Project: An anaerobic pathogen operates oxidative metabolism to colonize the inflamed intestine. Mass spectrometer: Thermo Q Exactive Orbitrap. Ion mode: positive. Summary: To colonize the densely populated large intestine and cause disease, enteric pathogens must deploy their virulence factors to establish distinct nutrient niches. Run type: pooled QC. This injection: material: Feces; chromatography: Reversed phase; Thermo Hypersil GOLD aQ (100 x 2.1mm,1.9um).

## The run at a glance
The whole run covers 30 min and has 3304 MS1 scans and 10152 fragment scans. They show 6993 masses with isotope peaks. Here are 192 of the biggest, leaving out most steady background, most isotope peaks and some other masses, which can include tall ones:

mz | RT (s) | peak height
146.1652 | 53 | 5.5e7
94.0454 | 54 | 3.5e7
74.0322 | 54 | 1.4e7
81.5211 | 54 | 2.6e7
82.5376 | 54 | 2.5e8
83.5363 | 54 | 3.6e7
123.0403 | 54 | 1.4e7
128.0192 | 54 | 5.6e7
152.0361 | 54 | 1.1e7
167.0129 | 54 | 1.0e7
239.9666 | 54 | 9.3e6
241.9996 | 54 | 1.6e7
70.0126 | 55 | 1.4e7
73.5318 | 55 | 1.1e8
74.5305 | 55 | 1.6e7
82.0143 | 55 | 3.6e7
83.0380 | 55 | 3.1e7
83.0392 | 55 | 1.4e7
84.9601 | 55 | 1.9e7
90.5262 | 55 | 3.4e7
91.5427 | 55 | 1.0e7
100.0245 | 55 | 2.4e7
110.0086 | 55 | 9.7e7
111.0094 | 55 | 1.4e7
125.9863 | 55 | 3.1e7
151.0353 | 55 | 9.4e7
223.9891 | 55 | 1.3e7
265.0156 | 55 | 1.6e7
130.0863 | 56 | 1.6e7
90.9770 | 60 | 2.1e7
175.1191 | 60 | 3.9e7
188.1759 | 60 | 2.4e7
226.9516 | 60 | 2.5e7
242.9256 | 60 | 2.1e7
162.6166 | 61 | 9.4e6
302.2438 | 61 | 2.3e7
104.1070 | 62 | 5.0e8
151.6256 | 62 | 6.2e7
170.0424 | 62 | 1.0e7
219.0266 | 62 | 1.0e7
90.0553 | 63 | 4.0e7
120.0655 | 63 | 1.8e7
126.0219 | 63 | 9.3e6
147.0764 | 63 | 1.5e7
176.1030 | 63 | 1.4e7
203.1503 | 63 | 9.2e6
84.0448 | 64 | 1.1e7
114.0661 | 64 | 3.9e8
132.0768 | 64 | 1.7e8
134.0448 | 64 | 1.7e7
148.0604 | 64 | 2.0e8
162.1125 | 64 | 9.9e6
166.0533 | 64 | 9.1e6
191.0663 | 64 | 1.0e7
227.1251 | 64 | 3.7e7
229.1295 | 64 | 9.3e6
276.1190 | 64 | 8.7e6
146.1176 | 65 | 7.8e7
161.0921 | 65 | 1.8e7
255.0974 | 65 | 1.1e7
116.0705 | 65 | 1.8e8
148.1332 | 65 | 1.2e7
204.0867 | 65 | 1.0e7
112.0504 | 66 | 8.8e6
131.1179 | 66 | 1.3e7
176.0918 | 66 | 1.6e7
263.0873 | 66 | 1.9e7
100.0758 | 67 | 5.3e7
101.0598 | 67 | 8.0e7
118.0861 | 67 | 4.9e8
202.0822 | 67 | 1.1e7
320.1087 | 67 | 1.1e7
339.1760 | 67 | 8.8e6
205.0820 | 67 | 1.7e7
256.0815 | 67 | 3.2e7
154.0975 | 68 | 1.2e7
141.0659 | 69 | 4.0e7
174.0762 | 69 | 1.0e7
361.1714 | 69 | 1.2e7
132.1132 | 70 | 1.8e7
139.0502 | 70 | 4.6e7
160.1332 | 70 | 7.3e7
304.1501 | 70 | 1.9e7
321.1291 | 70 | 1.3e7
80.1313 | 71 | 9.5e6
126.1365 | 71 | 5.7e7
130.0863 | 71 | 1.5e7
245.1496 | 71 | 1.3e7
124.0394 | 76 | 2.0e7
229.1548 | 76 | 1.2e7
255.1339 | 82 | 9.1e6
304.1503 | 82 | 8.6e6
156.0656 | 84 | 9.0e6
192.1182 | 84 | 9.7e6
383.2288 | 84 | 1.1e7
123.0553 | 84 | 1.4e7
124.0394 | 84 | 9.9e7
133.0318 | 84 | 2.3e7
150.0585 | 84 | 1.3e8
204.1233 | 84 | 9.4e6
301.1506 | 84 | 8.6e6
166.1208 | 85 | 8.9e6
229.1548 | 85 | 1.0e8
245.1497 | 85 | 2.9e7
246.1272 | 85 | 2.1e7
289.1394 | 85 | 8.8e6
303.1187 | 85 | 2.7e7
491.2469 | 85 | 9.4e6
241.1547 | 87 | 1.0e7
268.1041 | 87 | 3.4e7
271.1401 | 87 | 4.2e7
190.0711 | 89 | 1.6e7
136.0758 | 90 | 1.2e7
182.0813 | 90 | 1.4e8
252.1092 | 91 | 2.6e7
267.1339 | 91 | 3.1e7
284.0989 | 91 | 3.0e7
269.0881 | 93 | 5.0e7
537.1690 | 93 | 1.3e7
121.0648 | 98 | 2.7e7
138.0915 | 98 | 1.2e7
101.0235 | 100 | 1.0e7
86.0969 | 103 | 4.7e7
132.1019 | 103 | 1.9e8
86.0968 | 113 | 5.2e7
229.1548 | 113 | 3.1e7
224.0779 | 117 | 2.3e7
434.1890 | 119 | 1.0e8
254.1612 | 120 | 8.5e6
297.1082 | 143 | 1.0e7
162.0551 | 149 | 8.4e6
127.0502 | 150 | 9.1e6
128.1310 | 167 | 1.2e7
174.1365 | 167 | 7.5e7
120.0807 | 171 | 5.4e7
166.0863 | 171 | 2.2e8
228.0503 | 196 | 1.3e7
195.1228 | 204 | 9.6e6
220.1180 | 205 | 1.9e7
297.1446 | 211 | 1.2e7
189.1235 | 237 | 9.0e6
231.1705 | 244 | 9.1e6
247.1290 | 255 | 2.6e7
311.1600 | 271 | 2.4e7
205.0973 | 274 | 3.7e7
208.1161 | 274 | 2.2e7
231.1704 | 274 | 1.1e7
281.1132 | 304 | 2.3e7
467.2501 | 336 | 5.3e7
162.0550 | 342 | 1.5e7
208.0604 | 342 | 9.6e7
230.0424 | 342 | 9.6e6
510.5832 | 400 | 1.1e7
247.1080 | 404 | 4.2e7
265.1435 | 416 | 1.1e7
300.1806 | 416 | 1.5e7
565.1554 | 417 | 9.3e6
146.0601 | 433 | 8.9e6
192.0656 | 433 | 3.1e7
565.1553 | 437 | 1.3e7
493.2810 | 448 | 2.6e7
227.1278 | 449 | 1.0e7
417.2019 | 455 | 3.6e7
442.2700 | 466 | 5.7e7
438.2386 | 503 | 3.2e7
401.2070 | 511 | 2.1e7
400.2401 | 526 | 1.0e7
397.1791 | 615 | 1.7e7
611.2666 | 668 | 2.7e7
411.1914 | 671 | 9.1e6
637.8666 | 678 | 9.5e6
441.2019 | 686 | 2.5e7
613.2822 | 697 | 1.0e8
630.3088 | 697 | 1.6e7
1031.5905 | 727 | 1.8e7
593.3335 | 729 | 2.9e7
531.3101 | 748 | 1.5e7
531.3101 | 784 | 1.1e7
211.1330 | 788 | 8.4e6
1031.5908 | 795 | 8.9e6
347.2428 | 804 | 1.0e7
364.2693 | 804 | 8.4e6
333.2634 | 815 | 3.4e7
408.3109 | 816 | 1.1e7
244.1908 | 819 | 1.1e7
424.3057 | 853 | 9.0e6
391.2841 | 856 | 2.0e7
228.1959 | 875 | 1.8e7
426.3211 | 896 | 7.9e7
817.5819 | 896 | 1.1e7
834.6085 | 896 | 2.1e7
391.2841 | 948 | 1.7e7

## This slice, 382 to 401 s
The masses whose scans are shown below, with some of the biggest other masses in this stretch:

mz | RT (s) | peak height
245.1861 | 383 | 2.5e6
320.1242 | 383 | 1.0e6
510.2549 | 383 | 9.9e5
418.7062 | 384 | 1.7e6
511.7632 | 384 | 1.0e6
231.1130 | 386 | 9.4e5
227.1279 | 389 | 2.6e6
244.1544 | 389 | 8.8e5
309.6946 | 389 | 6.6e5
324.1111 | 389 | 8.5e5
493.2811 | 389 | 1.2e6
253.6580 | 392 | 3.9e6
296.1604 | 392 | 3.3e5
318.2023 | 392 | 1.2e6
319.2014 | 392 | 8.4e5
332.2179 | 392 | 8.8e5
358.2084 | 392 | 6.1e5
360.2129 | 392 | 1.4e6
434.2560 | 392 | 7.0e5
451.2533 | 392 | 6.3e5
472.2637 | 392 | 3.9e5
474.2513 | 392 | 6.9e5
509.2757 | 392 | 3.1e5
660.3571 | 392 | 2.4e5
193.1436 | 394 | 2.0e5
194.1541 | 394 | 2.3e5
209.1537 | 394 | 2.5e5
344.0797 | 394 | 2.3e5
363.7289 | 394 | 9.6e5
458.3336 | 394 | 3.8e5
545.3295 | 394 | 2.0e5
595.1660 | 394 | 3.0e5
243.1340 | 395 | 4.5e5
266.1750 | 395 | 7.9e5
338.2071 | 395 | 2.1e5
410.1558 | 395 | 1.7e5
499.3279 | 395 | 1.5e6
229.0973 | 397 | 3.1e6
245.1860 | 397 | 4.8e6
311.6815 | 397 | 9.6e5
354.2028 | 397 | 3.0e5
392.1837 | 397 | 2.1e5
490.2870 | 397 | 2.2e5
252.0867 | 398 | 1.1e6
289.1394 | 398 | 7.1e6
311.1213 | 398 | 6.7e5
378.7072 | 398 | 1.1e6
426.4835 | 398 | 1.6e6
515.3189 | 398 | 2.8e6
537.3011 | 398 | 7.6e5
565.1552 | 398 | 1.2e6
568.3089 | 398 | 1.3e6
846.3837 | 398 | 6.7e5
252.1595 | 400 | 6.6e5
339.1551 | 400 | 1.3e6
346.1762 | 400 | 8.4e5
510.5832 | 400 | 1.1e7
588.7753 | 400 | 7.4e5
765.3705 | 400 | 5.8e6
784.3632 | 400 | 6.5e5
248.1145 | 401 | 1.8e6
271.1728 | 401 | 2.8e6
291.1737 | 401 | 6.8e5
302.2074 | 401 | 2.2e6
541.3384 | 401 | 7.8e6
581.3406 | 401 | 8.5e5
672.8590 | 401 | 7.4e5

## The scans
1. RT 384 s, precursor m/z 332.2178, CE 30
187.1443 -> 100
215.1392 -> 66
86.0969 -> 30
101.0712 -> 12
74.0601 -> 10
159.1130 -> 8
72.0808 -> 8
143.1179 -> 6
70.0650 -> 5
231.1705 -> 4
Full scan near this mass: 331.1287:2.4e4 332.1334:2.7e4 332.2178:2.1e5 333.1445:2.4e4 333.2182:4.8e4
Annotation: C15H30N3O5+; most likely C15H29N3O5 as [M+H]+. No structure assigned. Likely class: Carboxylic acids and derivatives.
Fragment ions: 70.0650 C4H8N+ | 72.0808 C4H10N+ | 74.0601 C3H8NO+ | 86.0969 C5H12N+ | 101.0712 C4H9N2O+ | 143.1179 C7H15N2O+ | 159.1130 C7H15N2O2+ | 187.1443 C9H19N2O2+ | 215.1392 C10H19N2O3+ | 231.1705 C11H23N2O3+
Structure candidates for C15H29N3O5 [M+H]+, most likely first: Thr-Leu-Val, CC(C)CC(NC(=O)C(N)C(C)O)C(=O)NC(C(=O)O)C(C)C: 16% | Thr-Ile-Val, CCC(C)C(NC(=O)C(N)C(C)O)C(=O)NC(C(=O)O)C(C)C: 11% | not listed: 73%

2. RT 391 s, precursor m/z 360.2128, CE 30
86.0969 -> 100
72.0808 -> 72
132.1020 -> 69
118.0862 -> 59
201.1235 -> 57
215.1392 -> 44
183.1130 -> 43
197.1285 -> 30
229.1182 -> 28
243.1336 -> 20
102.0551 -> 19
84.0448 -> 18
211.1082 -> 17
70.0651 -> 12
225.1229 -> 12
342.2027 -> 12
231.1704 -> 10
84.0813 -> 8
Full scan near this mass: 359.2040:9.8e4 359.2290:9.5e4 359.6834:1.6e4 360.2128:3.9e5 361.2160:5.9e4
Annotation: [M+H]+ of C16H29N3O6; a weak lead is Glu-Ile-Val, CCC(C)C(NC(=O)C(N)CCC(=O)O)C(=O)NC(C(=O)O)C(C)C or something close to it. Likely class: Polypeptides.
Fragment ions: 70.0651 C4H8N+ | 72.0808 C4H10N+ | 84.0448 C4H6NO+ | 84.0813 C5H10N+ | 86.0969 C5H12N+ | 102.0551 C4H8NO2+ | 118.0862 C5H12NO2+ | 132.1020 C6H14NO2+ | 183.1130 C9H15N2O2+ | 197.1285 C10H17N2O2+ | 201.1235 C9H17N2O3+ | 211.1082 C10H15N2O3+ | 215.1392 C10H19N2O3+ | 225.1229 C11H17N2O3+ | 229.1182 C10H17N2O4+ | 231.1704 C11H23N2O3+ | 243.1336 C11H19N2O4+ | 342.2027 C16H28N3O5+ (H2O lost)
Structure candidates for C16H29N3O6 [M+H]+, most likely first: Glu-Ile-Val, CCC(C)C(NC(=O)C(N)CCC(=O)O)C(=O)NC(C(=O)O)C(C)C: 19% | Glu-Leu-Val, CC(C)CC(NC(=O)C(N)CCC(=O)O)C(=O)NC(C(=O)O)C(C)C: 9% | not listed: 72%

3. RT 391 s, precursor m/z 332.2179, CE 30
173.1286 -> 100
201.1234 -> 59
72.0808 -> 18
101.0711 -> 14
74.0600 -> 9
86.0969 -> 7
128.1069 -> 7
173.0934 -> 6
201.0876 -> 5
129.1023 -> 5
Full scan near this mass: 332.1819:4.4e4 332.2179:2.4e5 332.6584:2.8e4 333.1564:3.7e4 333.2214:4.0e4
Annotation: C15H30N3O5+; most likely C15H29N3O5 as [M+H]+. No structure assigned.
Fragment ions: 72.0808 C4H10N+ | 74.0600 C3H8NO+ | 86.0969 C5H12N+ | 101.0711 C4H9N2O+ | 128.1069 C7H14NO+ | 129.1023 C6H13N2O+ | 173.1286 C8H17N2O2+ | 201.0876 C8H13N2O4+ | 201.1234 C9H17N2O3+
Structure candidates for C15H29N3O5 [M+H]+, most likely first: Thr-Val-Leu, CC(C)CC(NC(=O)C(NC(=O)C(N)C(C)O)C(C)C)C(=O)O: 20% | Thr-Val-Ile, CCC(C)C(NC(=O)C(NC(=O)C(N)C(C)O)C(C)C)C(=O)O: 14% | not listed: 66%

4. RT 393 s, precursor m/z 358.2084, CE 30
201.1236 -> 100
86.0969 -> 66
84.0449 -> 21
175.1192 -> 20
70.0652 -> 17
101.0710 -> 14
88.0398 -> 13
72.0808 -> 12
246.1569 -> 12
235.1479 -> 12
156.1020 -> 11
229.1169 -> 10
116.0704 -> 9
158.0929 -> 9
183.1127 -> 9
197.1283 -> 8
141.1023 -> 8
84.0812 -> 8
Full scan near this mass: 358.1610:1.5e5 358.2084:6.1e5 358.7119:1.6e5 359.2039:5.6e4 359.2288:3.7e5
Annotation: Tentative composition C15H28N5O5+. The call may need more than this one scan.
Fragment ions: 70.0652 C4H8N+ | 72.0808 C4H10N+ | 84.0449 C4H6NO+ | 84.0812 C5H10N+ | 86.0969 C5H12N+ | 88.0398 C3H6NO2+ | 101.0710 C4H9N2O+ | 116.0704 C5H10NO2+ | 141.1023 C7H13N2O+ | 156.1020 C8H14NO2+ | 158.0929 C6H12N3O2+ | 175.1192 C6H15N4O2+ | 183.1127 C9H15N2O2+ | 197.1283 C10H17N2O2+ | 201.1236 C9H17N2O3+ | 229.1169 C8H15N5O3+• | 246.1569 C9H20N5O3+

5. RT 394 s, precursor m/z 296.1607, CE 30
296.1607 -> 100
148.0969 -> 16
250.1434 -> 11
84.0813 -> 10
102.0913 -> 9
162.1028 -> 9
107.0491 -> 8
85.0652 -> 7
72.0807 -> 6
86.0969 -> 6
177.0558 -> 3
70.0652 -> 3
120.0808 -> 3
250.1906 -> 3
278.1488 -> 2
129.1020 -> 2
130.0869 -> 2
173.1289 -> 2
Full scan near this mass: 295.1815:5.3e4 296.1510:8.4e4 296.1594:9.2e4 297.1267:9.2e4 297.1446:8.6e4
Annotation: Tentative composition C14H22N3O4+. The spectrum may be mixed.
Fragment ions: 70.0652 C4H8N+ | 72.0807 C4H10N+ | 84.0813 C5H10N+ | 85.0652 C5H9O+ | 86.0969 C5H12N+ | 102.0913 C5H12NO+ | 107.0491 C7H7O+ | 120.0808 C8H10N+ | 129.1020 C6H13N2O+ | 130.0869 C6H12NO2+ | 148.0969 C6H14NO3+ | 162.1028 C9H12N3+ | 173.1289 C8H17N2O2+ | 177.0558 C10H9O3+ | 296.1607 C14H22N3O4+ precursor

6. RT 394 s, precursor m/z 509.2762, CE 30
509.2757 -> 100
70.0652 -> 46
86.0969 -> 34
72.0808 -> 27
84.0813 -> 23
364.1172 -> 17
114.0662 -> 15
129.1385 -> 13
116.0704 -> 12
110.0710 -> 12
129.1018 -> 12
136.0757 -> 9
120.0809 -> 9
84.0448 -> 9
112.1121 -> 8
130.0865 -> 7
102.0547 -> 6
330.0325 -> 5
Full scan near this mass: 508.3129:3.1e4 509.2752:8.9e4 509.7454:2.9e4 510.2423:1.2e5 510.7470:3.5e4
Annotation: C28H37N4O5+; most likely C28H36N4O5 as [M+H]+. No structure assigned. A better scan would help confirm this.
Fragment ions: 70.0652 C4H8N+ | 72.0808 C4H10N+ | 84.0448 C4H6NO+ | 84.0813 C5H10N+ | 86.0969 C5H12N+ | 102.0547 C4H8NO2+ | 110.0710 C5H8N3+ | 112.1121 C7H14N+ | 114.0662 C4H8N3O+ | 116.0704 C5H10NO2+ | 120.0809 C8H10N+ | 129.1018 C6H13N2O+ | 129.1385 C7H17N2+ | 130.0865 C6H12NO2+ | 136.0757 C8H10NO+ | 509.2757 C28H37N4O5+ precursor

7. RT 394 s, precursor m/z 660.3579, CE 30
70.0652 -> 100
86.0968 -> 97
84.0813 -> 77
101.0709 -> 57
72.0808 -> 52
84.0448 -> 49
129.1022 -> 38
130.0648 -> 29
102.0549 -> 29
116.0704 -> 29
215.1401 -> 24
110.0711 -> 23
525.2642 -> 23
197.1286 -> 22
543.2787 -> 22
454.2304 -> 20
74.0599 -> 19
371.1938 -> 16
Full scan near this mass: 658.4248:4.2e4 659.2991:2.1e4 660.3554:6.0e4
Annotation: Small ions: 130.0648 C9H8N+, 129.1022 C6H13N2O+, 116.0704 C5H10NO2+, 110.0711 C5H8N3+, 102.0549 C4H8NO2+, 101.0709 C4H9N2O+, 86.0968 C5H12N+, 84.0813 C5H10N+, 84.0448 C4H6NO+, 74.0599 C3H8NO+, 72.0808 C4H10N+, 70.0652 C4H8N+. Possible markers: 130.0648 (indole methylene), 110.0711 (histidine immonium), 86.0968 (leucine or isoleucine immonium).

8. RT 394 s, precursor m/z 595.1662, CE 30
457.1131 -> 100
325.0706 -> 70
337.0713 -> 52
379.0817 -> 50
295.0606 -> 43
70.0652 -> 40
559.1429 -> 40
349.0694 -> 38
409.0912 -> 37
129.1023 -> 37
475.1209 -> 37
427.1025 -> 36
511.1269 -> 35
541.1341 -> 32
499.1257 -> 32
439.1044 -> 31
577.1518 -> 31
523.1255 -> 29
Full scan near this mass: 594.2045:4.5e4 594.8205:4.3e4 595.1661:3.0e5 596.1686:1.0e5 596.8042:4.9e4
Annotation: Losses from the precursor: 3 H2O to 541.1341. Small ions: 129.1023 C6H13N2O+, 70.0652 C4H8N+. Possible markers: 70.0652 (proline immonium).

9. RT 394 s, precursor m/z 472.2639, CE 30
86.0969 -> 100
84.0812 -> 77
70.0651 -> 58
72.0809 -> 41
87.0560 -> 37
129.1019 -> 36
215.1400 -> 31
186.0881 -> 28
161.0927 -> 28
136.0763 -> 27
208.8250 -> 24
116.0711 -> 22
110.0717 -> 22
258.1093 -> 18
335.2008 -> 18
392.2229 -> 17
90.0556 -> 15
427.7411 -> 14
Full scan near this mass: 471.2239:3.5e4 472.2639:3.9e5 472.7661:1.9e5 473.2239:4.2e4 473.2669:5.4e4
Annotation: Small ions: 161.0927 C6H13N2O3+, 136.0763 C8H10NO+, 129.1019 C6H13N2O+, 116.0711 C5H10NO2+, 110.0717 C5H8N3+, 86.0969 C5H12N+, 84.0812 C5H10N+, 72.0809 C4H10N+, 70.0651 C4H8N+. Possible markers: 136.0763 (tyrosine immonium), 110.0717 (histidine immonium), 86.0969 (leucine or isoleucine immonium).

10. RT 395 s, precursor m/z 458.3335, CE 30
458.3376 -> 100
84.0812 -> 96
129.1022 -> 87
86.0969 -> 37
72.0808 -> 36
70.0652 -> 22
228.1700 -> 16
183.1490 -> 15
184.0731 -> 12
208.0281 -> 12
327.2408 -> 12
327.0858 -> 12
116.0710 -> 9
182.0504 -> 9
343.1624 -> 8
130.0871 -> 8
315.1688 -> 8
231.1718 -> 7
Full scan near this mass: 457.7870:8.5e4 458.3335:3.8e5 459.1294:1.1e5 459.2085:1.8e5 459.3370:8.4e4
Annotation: Candidate ion formulas, none certain: C22H44N5O5+ 0.10. Small ions: 129.1022 C6H13N2O+, 116.0710 C5H10NO2+, 86.0969 C5H12N+, 84.0812 C5H10N+, 72.0808 C4H10N+, 70.0652 C4H8N+. Possible markers: 84.0812 (lysine or pipecolate immonium), 70.0652 (proline immonium).

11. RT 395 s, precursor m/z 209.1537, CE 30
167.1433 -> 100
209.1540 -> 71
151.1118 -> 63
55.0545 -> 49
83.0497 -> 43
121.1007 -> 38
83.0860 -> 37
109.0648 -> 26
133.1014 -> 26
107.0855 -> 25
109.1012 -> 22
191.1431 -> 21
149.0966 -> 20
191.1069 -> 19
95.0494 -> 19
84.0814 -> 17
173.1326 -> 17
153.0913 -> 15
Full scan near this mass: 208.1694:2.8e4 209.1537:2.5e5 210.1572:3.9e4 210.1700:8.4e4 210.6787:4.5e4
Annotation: Level 4: C13H21O2+.
Fragment ions: 55.0545 C4H7+ | 83.0497 C5H7O+ | 83.0860 C6H11+ | 95.0494 C6H7O+ | 107.0855 C8H11+ | 109.0648 C7H9O+ | 109.1012 C8H13+ | 121.1007 C9H13+ (C4H8O2 lost) | 133.1014 C10H13+ (C3H8O2 lost) | 149.0966 C10H13O+ (C3H8O lost) | 151.1118 C10H15O+ (C3H6O lost) | 153.0913 C9H13O2+ (C4H8 lost) | 167.1433 C11H19O+ (C2H2O lost) | 173.1326 C13H17+ (2 H2O lost) | 191.1431 C13H19O+ (H2O lost) | 209.1540 C13H21O2+ precursor

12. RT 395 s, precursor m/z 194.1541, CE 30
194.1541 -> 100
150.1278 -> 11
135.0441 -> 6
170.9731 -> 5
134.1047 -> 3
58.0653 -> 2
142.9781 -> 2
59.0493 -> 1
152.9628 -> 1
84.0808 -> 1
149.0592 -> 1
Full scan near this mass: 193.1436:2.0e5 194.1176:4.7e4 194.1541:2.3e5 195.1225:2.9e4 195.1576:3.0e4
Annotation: Small ions: 150.1278 C10H16N+, 84.0808 C5H10N+, 59.0493 C3H7O+, 58.0653 C3H8N+.

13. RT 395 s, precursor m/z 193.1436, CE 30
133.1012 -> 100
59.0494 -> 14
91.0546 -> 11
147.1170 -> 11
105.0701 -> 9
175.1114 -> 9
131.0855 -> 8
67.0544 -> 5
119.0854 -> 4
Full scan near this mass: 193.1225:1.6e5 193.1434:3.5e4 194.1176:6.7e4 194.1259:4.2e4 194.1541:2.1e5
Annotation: The ion is C9H21O4+. A better scan would help confirm this. Much of the strong signal is not assigned to this ion. The spectrum may be mixed.

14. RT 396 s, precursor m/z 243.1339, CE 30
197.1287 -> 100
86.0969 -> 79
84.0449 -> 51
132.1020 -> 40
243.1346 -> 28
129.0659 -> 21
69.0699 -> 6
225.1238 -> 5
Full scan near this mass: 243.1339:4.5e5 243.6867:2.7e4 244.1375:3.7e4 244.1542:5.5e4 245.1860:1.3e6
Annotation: The ion is C11H19N2O4+. Likely class: Carboxylic acids and derivatives.
Fragment ions: 69.0699 C5H9+ | 84.0449 C4H6NO+ | 86.0969 C5H12N+ | 129.0659 C5H9N2O2+ | 132.1020 C6H14NO2+ | 197.1287 C10H17N2O2+ (CH2O2 lost) | 225.1238 C11H17N2O3+ (H2O lost) | 243.1346 C11H19N2O4+ precursor

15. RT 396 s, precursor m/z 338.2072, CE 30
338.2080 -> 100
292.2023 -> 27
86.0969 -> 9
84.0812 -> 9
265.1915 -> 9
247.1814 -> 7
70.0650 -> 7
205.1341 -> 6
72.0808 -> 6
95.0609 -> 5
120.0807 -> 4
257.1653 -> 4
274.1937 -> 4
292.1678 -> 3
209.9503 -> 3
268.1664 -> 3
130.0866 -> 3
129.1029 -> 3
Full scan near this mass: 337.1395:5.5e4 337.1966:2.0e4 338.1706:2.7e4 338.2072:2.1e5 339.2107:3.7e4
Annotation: Tentative composition C17H28N3O4+.
Fragment ions: 70.0650 C4H8N+ | 72.0808 C4H10N+ | 84.0812 C5H10N+ | 86.0969 C5H12N+ | 95.0609 C5H7N2+ | 120.0807 C8H10N+ | 129.1029 C6H13N2O+ | 130.0866 C6H12NO2+ | 205.1341 C12H17N2O+ | 247.1814 C15H23N2O+ (C2H5NO3 lost) | 257.1653 C16H21N2O+ | 265.1915 C15H25N2O2+ (C2H3NO2 lost) | 268.1664 C13H22N3O3+ (C4H6O lost) | 292.2023 C16H26N3O2+ (CH2O2 lost) | 338.2080 C17H28N3O4+ precursor

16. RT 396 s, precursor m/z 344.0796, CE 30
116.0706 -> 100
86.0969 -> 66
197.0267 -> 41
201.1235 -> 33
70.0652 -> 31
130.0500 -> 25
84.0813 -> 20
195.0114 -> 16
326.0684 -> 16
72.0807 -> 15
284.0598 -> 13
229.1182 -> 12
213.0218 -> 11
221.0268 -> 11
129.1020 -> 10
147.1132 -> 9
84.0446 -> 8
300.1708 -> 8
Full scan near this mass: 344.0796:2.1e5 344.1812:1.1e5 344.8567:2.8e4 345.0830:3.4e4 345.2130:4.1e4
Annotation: C14H18NO7S+; most likely C14H17NO7S as [M+H]+. No structure assigned. Likely class: Carboxylic acids and derivatives. A better scan would help confirm this.
Fragment ions: 70.0652 C4H8N+ | 72.0807 C4H10N+ | 84.0446 C4H6NO+ | 84.0813 C5H10N+ | 86.0969 C5H12N+ | 116.0706 C5H10NO2+ | 130.0500 C5H8NO3+ | 195.0114 C9H7O3S+ | 197.0267 C9H9O3S+ | 213.0218 C9H9O4S+ | 221.0268 C11H9O3S+ | 284.0598 C12H14NO5S+ (C2H4O2 lost)

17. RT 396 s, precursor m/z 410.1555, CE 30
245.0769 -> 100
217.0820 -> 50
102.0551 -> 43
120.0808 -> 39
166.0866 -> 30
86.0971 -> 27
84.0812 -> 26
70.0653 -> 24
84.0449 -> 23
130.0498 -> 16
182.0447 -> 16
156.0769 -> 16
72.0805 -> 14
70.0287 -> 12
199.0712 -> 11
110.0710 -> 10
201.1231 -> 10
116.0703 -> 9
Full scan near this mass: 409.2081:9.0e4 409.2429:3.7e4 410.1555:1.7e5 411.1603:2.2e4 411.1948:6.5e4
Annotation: [M+H]+ of C18H23N3O8; a weak lead is Asp-Glu-Phe, NC(CC(=O)O)C(=O)NC(CCC(=O)O)C(=O)NC(Cc1ccccc1)C(=O)O or something close to it.
Fragment ions: 70.0287 C3H4NO+ | 70.0653 C4H8N+ | 72.0805 C4H10N+ | 84.0449 C4H6NO+ | 84.0812 C5H10N+ | 86.0971 C5H12N+ | 102.0551 C4H8NO2+ | 110.0710 C5H8N3+ | 116.0703 C5H10NO2+ | 120.0808 C8H10N+ | 130.0498 C5H8NO3+ | 156.0769 C6H10N3O2+ | 166.0866 C9H12NO2+ | 182.0447 C8H8NO4+ | 199.0712 C8H11N2O4+ | 201.1231 C9H17N2O3+ | 217.0820 C8H13N2O5+ | 245.0769 C9H13N2O6+
Structure candidates for C18H23N3O8 [M+H]+, most likely first: Asp-Glu-Phe, NC(CC(=O)O)C(=O)NC(CCC(=O)O)C(=O)NC(Cc1ccccc1)C(=O)O: 21% | Glu-Asp-Phe, NC(CCC(=O)O)C(=O)NC(CC(=O)O)C(=O)NC(Cc1ccccc1)C(=O)O: 12% | not listed: 67%

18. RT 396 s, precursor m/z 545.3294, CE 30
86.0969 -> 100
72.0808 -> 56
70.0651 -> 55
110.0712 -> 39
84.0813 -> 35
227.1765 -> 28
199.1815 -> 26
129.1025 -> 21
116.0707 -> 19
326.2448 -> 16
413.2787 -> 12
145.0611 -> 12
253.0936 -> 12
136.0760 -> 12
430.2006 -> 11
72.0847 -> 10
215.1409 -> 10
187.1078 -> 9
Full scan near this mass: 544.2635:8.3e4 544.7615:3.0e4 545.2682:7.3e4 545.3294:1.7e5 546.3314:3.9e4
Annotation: Tentative composition C24H45N6O8+.
Fragment ions: 70.0651 C4H8N+ | 72.0808 C4H10N+ | 84.0813 C5H10N+ | 86.0969 C5H12N+ | 110.0712 C5H8N3+ | 116.0707 C5H10NO2+ | 129.1025 C6H13N2O+ | 136.0760 C8H10NO+ | 145.0611 C5H9N2O3+ | 187.1078 C8H15N2O3+ | 199.1815 C11H23N2O+ | 227.1765 C12H23N2O2+ | 253.0936 C10H13N4O4+ | 326.2448 C17H32N3O3+

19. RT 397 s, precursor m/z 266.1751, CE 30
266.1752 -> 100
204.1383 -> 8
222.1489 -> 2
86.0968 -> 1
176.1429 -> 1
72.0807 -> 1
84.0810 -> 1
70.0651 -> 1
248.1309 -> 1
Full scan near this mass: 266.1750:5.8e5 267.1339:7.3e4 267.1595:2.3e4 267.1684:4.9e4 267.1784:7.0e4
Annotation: The ion is C15H24NO3+.
Fragment ions: 70.0651 C4H8N+ | 72.0807 C4H10N+ | 84.0810 C5H10N+ | 86.0968 C5H12N+ | 176.1429 C12H18N+ (C3H6O3 lost) | 204.1383 C13H18NO+ (C2H6O2 lost) | 222.1489 C13H20NO2+ (C2H4O lost) | 266.1752 C15H24NO3+ precursor

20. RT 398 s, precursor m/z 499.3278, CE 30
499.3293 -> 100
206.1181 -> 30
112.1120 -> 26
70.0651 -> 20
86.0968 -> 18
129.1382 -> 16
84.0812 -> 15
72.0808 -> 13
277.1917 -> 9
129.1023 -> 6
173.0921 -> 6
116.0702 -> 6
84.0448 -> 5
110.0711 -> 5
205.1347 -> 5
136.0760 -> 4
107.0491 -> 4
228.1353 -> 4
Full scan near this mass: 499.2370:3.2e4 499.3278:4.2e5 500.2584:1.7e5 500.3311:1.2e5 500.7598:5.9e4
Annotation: Tentative composition C28H43N4O4+.
Fragment ions: 70.0651 C4H8N+ | 72.0808 C4H10N+ | 84.0448 C4H6NO+ | 84.0812 C5H10N+ | 86.0968 C5H12N+ | 107.0491 C7H7O+ | 110.0711 C5H8N3+ | 112.1120 C7H14N+ | 116.0702 C5H10NO2+ | 129.1023 C6H13N2O+ | 129.1382 C7H17N2+ | 136.0760 C8H10NO+ | 173.0921 C7H13N2O3+ | 205.1347 C12H17N2O+ | 206.1181 C12H16NO2+ | 228.1353 C10H18N3O3+ | 277.1917 C16H25N2O2+ | 499.3293 C28H43N4O4+ precursor
Structure candidates for C28H42N4O4 [M+H]+, most likely first: O=C(CCc1ccccc1O)NCCCNCCCCNCCCNC(=O)CCc1ccccc1O: 11% | NCCCN(CCCCN(CCCN)C(=O)CCc1ccc(O)cc1)C(=O)CCc1ccc(O)cc1 (in silico): 5% | NCCCNCCCCN(CCCNC(=O)CCc1ccc(O)cc1)C(=O)CCc1ccc(O)cc1 (in silico): 3% | not listed: 81%

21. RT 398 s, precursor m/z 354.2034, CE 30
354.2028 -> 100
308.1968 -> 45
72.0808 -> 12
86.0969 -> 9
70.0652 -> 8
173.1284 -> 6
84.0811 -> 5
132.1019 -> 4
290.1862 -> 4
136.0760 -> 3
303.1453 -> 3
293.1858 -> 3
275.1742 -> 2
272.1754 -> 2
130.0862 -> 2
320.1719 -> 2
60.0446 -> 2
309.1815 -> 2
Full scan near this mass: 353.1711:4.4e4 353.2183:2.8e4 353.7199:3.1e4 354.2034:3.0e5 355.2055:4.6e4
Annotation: Candidate ion formulas, none certain: C17H28N3O5+ 0.31. Small ions: 173.1284 C8H17N2O2+, 136.0760 C8H10NO+, 132.1019 C6H14NO2+, 86.0969 C5H12N+, 84.0811 C5H10N+, 72.0808 C4H10N+, 70.0652 C4H8N+. Possible markers: 86.0969 (leucine or isoleucine immonium), 70.0652 (proline immonium).

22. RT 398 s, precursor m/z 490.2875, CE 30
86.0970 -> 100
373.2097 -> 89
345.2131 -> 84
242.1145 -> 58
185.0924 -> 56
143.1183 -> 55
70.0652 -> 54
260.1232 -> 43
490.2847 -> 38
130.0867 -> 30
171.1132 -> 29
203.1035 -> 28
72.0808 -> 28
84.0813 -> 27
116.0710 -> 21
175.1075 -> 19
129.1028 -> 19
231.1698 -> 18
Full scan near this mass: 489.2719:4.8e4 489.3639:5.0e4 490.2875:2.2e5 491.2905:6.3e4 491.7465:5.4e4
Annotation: C21H40N5O8+; most likely C21H39N5O8 as [M+H]+. No structure assigned.
Fragment ions: 70.0652 C4H8N+ | 72.0808 C4H10N+ | 84.0813 C5H10N+ | 86.0970 C5H12N+ | 116.0710 C5H10NO2+ | 129.1028 C6H13N2O+ | 130.0867 C6H12NO2+ | 143.1183 C7H15N2O+ | 171.1132 C8H15N2O2+ | 175.1075 C7H15N2O3+ | 185.0924 C8H13N2O3+ | 203.1035 C8H15N2O4+ | 231.1698 C11H23N2O3+ | 242.1145 C10H16N3O4+ | 345.2131 C15H29N4O5+ | 373.2097 C18H31NO7+• | 490.2847 C21H40N5O8+ precursor

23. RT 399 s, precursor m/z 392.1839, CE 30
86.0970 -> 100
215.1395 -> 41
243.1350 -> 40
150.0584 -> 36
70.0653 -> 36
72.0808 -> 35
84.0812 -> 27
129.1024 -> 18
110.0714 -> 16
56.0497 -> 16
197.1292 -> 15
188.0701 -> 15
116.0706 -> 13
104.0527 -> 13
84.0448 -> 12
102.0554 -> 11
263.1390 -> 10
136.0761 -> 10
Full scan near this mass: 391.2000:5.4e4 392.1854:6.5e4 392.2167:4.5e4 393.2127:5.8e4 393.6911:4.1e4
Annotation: [M+H]+ of C16H29N3O6S; a weak lead is Glu-Leu-Met, CSCCC(NC(=O)C(CC(C)C)NC(=O)C(N)CCC(=O)O)C(=O)O or something close to it.
Fragment ions: 56.0497 C3H6N+ | 70.0653 C4H8N+ | 72.0808 C4H10N+ | 84.0448 C4H6NO+ | 84.0812 C5H10N+ | 86.0970 C5H12N+ | 102.0554 C4H8NO2+ | 104.0527 C4H10NS+ | 110.0714 C5H8N3+ | 116.0706 C5H10NO2+ | 129.1024 C6H13N2O+ | 136.0761 C8H10NO+ | 150.0584 C5H12NO2S+ | 188.0701 C11H10NO2+ | 197.1292 C10H17N2O2+ | 215.1395 C10H19N2O3+ | 243.1350 C11H19N2O4+ | 263.1390 C14H19N2O3+
Structure candidates for C16H29N3O6S [M+H]+, most likely first: Glu-Leu-Met, CSCCC(NC(=O)C(CC(C)C)NC(=O)C(N)CCC(=O)O)C(=O)O: 41% | not listed: 59%

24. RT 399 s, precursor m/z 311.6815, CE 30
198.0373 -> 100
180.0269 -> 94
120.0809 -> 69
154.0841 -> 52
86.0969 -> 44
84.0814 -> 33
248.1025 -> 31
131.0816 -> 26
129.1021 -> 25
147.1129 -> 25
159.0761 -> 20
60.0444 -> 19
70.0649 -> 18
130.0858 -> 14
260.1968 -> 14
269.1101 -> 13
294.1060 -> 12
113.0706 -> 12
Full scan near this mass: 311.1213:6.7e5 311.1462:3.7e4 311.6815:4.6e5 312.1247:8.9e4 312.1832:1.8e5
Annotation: Small ions: 86.0969 C5H12N+, 70.0649 C4H8N+, 60.0444 C2H6NO+. Possible markers: 86.0969 (leucine or isoleucine immonium), 70.0649 (proline immonium). The spectrum may be mixed.

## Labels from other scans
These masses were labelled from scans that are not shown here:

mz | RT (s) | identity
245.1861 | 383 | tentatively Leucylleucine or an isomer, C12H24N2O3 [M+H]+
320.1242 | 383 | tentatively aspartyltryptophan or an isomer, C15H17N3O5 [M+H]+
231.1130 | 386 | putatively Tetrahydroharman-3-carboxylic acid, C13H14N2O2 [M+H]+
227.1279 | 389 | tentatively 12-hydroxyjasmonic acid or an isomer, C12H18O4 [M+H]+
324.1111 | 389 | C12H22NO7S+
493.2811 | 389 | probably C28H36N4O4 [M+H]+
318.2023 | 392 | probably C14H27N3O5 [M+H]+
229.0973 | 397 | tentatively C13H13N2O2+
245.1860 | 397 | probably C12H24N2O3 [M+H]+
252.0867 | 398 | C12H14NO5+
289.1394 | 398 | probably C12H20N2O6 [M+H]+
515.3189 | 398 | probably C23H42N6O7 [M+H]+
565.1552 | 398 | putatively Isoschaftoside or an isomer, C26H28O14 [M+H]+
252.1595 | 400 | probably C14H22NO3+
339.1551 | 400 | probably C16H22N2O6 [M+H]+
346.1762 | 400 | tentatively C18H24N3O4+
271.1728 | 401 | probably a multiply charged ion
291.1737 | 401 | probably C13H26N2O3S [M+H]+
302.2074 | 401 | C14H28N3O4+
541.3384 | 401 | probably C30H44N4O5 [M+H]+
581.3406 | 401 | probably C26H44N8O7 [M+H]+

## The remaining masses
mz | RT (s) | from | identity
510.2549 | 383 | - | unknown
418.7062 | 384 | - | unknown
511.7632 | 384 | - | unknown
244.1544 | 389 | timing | probably [M+NH4]+ of the molecule that gives 227.1279 (tentatively 12-hydroxyjasmonic acid or an isomer)
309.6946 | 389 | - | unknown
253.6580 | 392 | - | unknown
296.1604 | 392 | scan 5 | tentatively C14H22N3O4+ (the spectrum may be mixed)
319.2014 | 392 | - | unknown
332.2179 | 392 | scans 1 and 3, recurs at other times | probably C15H29N3O5 [M+H]+ (perhaps background, or a peak's tail)
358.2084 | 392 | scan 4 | tentatively C15H28N5O5+
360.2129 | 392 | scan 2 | tentatively Glu-Ile-Val or an isomer, C16H29N3O6 [M+H]+
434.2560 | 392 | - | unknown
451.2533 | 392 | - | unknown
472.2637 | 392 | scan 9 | unknown
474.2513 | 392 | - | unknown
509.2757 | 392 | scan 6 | probably C28H36N4O5 [M+H]+
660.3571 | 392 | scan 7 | unknown
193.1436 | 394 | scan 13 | probably C9H21O4+ (the spectrum may be mixed)
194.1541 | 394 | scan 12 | unknown
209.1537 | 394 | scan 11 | C13H21O2+
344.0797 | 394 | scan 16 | probably C14H17NO7S [M+H]+
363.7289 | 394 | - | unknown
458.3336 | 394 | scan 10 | unknown
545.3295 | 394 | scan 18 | tentatively C24H45N6O8+
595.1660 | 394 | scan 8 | unknown
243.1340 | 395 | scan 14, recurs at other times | C11H19N2O4+ (perhaps background, or a peak's tail)
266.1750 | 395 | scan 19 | C15H24NO3+
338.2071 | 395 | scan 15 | tentatively C17H28N3O4+
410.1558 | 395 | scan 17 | tentatively Asp-Glu-Phe or an isomer, C18H23N3O8 [M+H]+
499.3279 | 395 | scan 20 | tentatively C28H43N4O4+
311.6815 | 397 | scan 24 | unknown
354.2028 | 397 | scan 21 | unknown
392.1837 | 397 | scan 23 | tentatively Glu-Leu-Met or an isomer, C16H29N3O6S [M+H]+
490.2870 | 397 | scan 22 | probably C21H39N5O8 [M+H]+
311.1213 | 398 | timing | probably [M+Na]+ of the molecule that gives 289.1394 (C12H20N2O6)
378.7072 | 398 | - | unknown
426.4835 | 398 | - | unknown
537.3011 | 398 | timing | probably [M+Na]+ of the molecule that gives 515.3189 (C23H42N6O7)
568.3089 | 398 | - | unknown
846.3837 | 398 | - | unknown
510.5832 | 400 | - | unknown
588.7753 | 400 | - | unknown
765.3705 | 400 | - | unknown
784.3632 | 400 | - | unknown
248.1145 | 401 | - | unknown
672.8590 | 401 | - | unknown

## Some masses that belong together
- At 389 s, 2 masses probably come from one molecule, tentatively 12-hydroxyjasmonic acid or an isomer (C12H18O4): 227.1279 [M+H]+ and 244.1544 [M+NH4]+.
- At 398 s, 2 masses probably come from one molecule, C12H20N2O6: 289.1394 [M+H]+ and 311.1213 [M+Na]+.
- At 398 s, 2 masses probably come from one molecule, C23H42N6O7: 515.3189 [M+H]+ and 537.3011 [M+Na]+.